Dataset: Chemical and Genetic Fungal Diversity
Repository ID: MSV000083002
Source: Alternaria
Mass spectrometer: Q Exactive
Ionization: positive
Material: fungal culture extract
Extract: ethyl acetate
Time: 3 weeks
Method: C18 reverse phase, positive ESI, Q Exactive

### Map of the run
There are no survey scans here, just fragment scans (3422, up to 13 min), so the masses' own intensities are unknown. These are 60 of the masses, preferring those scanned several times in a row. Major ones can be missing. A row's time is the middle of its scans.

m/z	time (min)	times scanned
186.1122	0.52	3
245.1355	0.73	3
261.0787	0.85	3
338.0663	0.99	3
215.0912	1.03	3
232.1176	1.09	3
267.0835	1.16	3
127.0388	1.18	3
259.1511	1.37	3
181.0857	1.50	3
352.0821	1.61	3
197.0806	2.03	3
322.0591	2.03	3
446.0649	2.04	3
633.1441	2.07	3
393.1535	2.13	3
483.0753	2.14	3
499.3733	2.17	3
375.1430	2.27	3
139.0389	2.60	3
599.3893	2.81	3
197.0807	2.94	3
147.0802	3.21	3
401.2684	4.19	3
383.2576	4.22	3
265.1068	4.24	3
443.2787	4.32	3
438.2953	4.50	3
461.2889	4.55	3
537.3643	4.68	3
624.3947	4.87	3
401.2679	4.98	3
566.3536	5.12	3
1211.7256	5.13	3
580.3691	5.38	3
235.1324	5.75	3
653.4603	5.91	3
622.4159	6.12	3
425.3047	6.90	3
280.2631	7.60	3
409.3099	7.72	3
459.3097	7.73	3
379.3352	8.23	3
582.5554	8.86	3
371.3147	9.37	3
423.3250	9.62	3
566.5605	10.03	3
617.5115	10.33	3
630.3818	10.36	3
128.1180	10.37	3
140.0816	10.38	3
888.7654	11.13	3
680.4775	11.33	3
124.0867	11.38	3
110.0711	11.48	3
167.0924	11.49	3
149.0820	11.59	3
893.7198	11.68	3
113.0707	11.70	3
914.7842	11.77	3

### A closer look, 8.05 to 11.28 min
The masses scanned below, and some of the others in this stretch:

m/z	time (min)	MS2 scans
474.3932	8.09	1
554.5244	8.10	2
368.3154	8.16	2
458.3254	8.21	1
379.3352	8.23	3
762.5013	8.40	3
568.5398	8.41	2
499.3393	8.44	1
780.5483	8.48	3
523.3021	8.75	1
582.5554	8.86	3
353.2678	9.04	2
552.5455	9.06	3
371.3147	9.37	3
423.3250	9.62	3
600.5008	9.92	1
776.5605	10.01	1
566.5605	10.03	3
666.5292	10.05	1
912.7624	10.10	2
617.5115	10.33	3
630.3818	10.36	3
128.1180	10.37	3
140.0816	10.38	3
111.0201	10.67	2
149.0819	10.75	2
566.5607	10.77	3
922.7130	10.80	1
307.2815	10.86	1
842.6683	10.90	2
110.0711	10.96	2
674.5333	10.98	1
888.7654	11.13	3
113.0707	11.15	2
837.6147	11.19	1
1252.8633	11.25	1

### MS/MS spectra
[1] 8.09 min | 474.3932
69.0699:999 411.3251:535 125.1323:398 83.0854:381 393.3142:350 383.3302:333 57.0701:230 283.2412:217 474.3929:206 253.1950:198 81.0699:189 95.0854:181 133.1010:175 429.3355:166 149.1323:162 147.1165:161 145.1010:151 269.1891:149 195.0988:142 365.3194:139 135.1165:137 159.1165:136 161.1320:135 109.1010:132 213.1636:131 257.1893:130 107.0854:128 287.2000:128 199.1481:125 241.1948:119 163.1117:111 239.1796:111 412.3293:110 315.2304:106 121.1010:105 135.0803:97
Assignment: C30H52NO3+; most likely C30H48O3 as [M+NH4]+. No structure assigned. (p = 0.76).
Assigned peaks:
57.0701: C4H9+
69.0699: C5H9+
81.0699: C6H9+
83.0854: C6H11+
95.0854: C7H11+
107.0854: C8H11+
109.1010: C8H13+
121.1010: C9H13+
125.1323: C9H17+
133.1010: C10H13+
135.0803: C9H11O+
135.1165: C10H15+
145.1010: C11H13+
147.1165: C11H15+
149.1323: C11H17+
159.1165: C12H15+
161.1320: C12H17+
163.1117: C11H15O+
199.1481: C15H19+
213.1636: C16H21+
239.1796: C18H23+
241.1948: C18H25+
253.1950: C19H25+
257.1893: C18H25O+
283.2412: C21H31+
287.2000: C19H27O2+
315.2304: C21H31O2+
365.3194: C27H41+
383.3302: C27H43O+ (C3H9NO2 lost)
393.3142: C28H41O+
411.3251: C28H43O2+
429.3355: C28H45O3+ (C2H7N lost)
474.3929: C30H52NO3+ (precursor)

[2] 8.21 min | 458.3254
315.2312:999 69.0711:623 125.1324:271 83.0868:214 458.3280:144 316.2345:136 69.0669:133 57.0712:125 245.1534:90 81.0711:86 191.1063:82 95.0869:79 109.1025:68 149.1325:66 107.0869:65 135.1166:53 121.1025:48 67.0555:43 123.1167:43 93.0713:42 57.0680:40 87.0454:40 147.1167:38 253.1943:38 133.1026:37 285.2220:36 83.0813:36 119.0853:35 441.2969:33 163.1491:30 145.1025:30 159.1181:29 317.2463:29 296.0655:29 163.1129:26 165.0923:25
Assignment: C28H44NO4+; most likely C28H40O4 as [M+NH4]+. No structure assigned. This ion alone may not settle the call. (p = 0.78).
Assigned peaks:
123.1167: C9H15+
125.1324: C9H17+
135.1166: C10H15+
149.1325: C11H17+
191.1063: C12H15O2+
245.1534: C16H21O2+
315.2312: C21H31O2+
458.3280: C28H44NO4+ (precursor)

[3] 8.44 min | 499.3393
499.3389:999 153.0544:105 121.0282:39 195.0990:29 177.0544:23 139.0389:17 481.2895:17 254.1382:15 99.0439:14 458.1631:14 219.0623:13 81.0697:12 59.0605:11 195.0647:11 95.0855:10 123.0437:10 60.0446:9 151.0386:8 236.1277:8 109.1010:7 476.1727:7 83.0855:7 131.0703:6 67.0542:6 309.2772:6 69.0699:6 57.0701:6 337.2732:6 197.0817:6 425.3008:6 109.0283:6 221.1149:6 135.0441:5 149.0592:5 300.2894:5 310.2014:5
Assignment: C29H48NaO5+; most likely C29H48O5 as [M+Na]+. No structure assigned. This ion alone may not settle the call. (p = 0.92).
Assigned peaks:
57.0701: C4H9+
67.0542: C5H7+
69.0699: C5H9+
81.0697: C6H9+
83.0855: C6H11+
95.0855: C7H11+
99.0439: C5H7O2+
109.0283: C6H5O2+
109.1010: C8H13+
121.0282: C7H5O2+
123.0437: C7H7O2+
131.0703: C6H11O3+
135.0441: C8H7O2+
139.0389: C7H7O3+
149.0592: C9H9O2+
151.0386: C8H7O3+
153.0544: C8H9O3+
177.0544: C10H9O3+
195.0647: C10H11O4+
195.0990: C9H16NaO3+
219.0623: C10H12NaO4+
221.1149: C11H18NaO3+
337.2732: C21H37O3+
425.3008: C26H42NaO3+ (C3H6O2 lost)
499.3389: C29H48NaO5+ (precursor)

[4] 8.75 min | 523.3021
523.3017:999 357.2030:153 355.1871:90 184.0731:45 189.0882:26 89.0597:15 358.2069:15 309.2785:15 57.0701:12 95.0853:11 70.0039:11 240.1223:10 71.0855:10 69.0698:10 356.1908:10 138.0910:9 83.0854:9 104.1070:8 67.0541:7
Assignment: C30H44NaO6+; most likely C30H44O6 as [M+Na]+. No structure assigned. (p = 0.93).
Assigned peaks:
57.0701: C4H9+
67.0541: C5H7+
69.0698: C5H9+
71.0855: C5H11+
83.0854: C6H11+
95.0853: C7H11+
189.0882: C10H14NaO2+
309.2785: C20H37O2+
355.1871: C20H28NaO4+
357.2030: C20H30NaO4+
523.3017: C30H44NaO6+ (precursor)

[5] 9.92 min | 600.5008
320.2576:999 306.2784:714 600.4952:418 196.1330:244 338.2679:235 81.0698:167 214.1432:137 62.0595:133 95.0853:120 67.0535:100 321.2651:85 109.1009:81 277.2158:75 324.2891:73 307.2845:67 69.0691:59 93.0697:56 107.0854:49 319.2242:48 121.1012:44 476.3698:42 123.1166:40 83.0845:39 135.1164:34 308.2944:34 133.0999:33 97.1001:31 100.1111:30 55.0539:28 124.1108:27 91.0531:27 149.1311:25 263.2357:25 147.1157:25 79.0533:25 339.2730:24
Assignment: Precursor ion composition C35H70NO4S+; no structure assigned.
Assigned peaks:
62.0595: C2H8NO+
67.0535: C5H7+
69.0691: C5H9+
81.0698: C6H9+
93.0697: C7H9+
95.0853: C7H11+
107.0854: C8H11+
109.1009: C8H13+
121.1012: C9H13+
123.1166: C9H15+
196.1330: C11H18NO2+
214.1432: C11H20NO3+
277.2158: C18H29O2+
306.2784: C20H36NO+
320.2576: C20H34NO2+
324.2891: C20H38NO2+
338.2679: C20H36NO3+
600.4952: C35H70NO4S+ (precursor)

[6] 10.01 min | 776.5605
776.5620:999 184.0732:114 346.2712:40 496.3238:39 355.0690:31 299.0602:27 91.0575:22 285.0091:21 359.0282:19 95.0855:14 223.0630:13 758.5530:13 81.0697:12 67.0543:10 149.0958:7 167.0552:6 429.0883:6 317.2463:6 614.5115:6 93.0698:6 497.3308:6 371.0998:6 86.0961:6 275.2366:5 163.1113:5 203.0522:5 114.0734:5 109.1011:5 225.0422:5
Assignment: Formula only (level 4): ion C45H79NO7P+; adduct uncertain.
Assigned peaks:
67.0543: C5H7+
81.0697: C6H9+
86.0961: C5H12N+
93.0698: C7H9+
95.0855: C7H11+
109.1011: C8H13+
149.0958: C10H13O+
163.1113: C11H15O+
184.0732: C5H15NO4P+
223.0630: C14H9NO2+•
275.2366: C19H31O+
317.2463: C21H33O2+
614.5115: C39H68NO4+
776.5620: C45H79NO7P+ (precursor)

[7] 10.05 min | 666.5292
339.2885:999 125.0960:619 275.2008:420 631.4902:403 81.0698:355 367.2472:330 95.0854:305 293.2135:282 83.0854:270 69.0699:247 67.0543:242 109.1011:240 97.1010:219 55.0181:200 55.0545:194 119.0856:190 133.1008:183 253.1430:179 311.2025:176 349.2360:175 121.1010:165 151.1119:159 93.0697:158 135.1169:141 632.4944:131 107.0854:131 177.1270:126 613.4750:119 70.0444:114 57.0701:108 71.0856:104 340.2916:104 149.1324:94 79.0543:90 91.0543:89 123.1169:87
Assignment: The ion is C39H72NO7+. (p = 0.97).
Assigned peaks:
55.0181: C3H3O+
55.0545: C4H7+
57.0701: C4H9+
67.0543: C5H7+
69.0699: C5H9+
71.0856: C5H11+
79.0543: C6H7+
81.0698: C6H9+
83.0854: C6H11+
91.0543: C7H7+
93.0697: C7H9+
95.0854: C7H11+
97.1010: C7H13+
107.0854: C8H11+
109.1011: C8H13+
119.0856: C9H11+
121.1010: C9H13+
123.1169: C9H15+
125.0960: C8H13O+
133.1008: C10H13+
135.1169: C10H15+
149.1324: C11H17+
151.1119: C10H15O+
177.1270: C12H17O+
253.1430: C14H21O4+
275.2008: C18H27O2+
293.2135: C21H27N+•
339.2885: C21H39O3+
349.2360: C21H33O4+
367.2472: C21H35O5+
631.4902: C39H67O6+ (H2O + NH3 lost)

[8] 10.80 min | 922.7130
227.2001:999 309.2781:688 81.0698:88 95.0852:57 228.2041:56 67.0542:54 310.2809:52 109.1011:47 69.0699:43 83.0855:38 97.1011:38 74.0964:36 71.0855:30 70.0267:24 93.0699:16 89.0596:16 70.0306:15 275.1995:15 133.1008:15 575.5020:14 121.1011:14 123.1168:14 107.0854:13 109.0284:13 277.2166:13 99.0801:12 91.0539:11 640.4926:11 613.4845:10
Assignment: Small ions: 95.0852 C7H11+, 81.0698 C6H9+, 67.0542 C5H7+.

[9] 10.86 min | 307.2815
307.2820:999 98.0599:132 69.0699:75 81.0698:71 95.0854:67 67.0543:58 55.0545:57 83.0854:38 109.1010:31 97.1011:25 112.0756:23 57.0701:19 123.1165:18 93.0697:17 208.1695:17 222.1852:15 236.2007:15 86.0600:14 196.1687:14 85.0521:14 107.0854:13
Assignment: Small ions: 107.0854 C8H11+, 98.0599 C5H8NO+, 97.1011 C7H13+, 95.0854 C7H11+, 93.0697 C7H9+, 86.0600 C4H8NO+, 83.0854 C6H11+, 81.0698 C6H9+, 69.0699 C5H9+, 67.0543 C5H7+, 57.0701 C4H9+, 55.0545 C4H7+.

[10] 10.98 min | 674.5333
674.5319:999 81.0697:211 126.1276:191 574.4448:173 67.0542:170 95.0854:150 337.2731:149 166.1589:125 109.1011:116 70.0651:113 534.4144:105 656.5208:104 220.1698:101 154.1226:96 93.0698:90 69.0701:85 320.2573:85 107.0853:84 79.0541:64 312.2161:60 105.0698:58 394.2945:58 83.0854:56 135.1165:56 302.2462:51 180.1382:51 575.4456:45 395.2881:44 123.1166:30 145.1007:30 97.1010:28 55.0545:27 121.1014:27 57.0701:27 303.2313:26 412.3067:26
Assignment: Formula only (level 4): C41H71NO6, [M+H]+.
Assigned peaks:
55.0545: C4H7+
57.0701: C4H9+
67.0542: C5H7+
69.0701: C5H9+
70.0651: C4H8N+
79.0541: C6H7+
81.0697: C6H9+
83.0854: C6H11+
93.0698: C7H9+
95.0854: C7H11+
97.1010: C7H13+
105.0698: C8H9+
107.0853: C8H11+
109.1011: C8H13+
121.1014: C9H13+
123.1166: C9H15+
126.1276: C8H16N+
135.1165: C10H15+
145.1007: C11H13+
154.1226: C9H16NO+
166.1589: C11H20N+
180.1382: C11H18NO+
220.1698: C14H22NO+
303.2313: C20H31O2+
312.2161: C17H30NO4+
320.2573: C20H34NO2+
337.2731: C21H37O3+
394.2945: C23H40NO4+
534.4144: C32H56NO5+
574.4448: C35H60NO5+
674.5319: C41H72NO6+ (precursor)

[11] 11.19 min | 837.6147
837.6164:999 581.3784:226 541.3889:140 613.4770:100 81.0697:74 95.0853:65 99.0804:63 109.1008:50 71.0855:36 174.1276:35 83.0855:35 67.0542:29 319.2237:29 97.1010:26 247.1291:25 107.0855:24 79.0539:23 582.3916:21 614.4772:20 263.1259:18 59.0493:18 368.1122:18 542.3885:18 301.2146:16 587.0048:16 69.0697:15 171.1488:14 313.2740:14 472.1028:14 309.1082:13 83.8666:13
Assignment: Small ions: 174.1276 C12H16N+, 171.1488 C9H19N2O+, 109.1008 C8H13+, 107.0855 C8H11+, 99.0804 C6H11O+, 97.1010 C7H13+, 95.0853 C7H11+, 83.0855 C6H11+, 81.0697 C6H9+, 79.0539 C6H7+, 71.0855 C5H11+, 69.0697 C5H9+, 67.0542 C5H7+, 59.0493 C3H7O+.

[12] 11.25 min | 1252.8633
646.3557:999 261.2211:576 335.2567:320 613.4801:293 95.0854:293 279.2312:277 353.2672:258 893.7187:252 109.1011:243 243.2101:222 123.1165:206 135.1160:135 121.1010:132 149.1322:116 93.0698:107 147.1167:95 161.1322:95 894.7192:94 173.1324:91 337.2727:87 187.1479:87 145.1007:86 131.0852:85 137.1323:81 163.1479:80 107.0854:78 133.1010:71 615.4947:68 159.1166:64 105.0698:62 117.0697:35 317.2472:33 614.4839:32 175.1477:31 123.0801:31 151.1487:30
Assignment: Small ions: 173.1324 C13H17+, 163.1479 C12H19+, 161.1322 C12H17+, 159.1166 C12H15+, 149.1322 C11H17+, 147.1167 C11H15+, 145.1007 C11H13+, 137.1323 C10H17+, 133.1010 C10H13+, 131.0852 C10H11+, 123.1165 C9H15+, 121.1010 C9H13+, 109.1011 C8H13+, 107.0854 C8H11+, 105.0698 C8H9+, 95.0854 C7H11+, 93.0698 C7H9+.

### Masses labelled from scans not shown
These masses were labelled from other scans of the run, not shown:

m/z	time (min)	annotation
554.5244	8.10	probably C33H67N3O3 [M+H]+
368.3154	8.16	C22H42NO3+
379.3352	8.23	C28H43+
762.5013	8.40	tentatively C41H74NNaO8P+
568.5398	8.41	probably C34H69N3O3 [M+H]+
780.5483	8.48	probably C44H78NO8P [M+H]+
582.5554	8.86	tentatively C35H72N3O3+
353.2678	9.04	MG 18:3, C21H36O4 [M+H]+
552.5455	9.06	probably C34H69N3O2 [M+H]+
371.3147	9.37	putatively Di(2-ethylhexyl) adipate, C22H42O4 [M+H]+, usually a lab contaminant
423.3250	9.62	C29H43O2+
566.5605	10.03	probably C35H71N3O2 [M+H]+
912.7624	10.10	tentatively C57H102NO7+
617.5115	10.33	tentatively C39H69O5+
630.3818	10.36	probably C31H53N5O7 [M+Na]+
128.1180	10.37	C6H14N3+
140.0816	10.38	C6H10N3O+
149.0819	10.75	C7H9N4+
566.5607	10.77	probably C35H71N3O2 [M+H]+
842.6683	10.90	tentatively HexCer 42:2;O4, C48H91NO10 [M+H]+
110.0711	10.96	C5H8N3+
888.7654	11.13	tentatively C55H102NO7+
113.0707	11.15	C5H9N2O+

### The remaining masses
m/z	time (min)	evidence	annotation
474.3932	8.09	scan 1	probably C30H48O3 [M+NH4]+
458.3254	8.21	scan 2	probably C28H40O4 [M+NH4]+
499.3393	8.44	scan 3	probably C29H48O5 [M+Na]+
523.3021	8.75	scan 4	probably C30H44O6 [M+Na]+
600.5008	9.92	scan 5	C35H70NO4S+
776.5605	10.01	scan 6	C45H79NO7P+
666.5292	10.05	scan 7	C39H72NO7+
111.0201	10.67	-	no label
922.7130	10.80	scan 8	no label
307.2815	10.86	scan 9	no label
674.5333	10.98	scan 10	probably C41H71NO6 [M+H]+
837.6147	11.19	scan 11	no label
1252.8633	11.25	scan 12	no label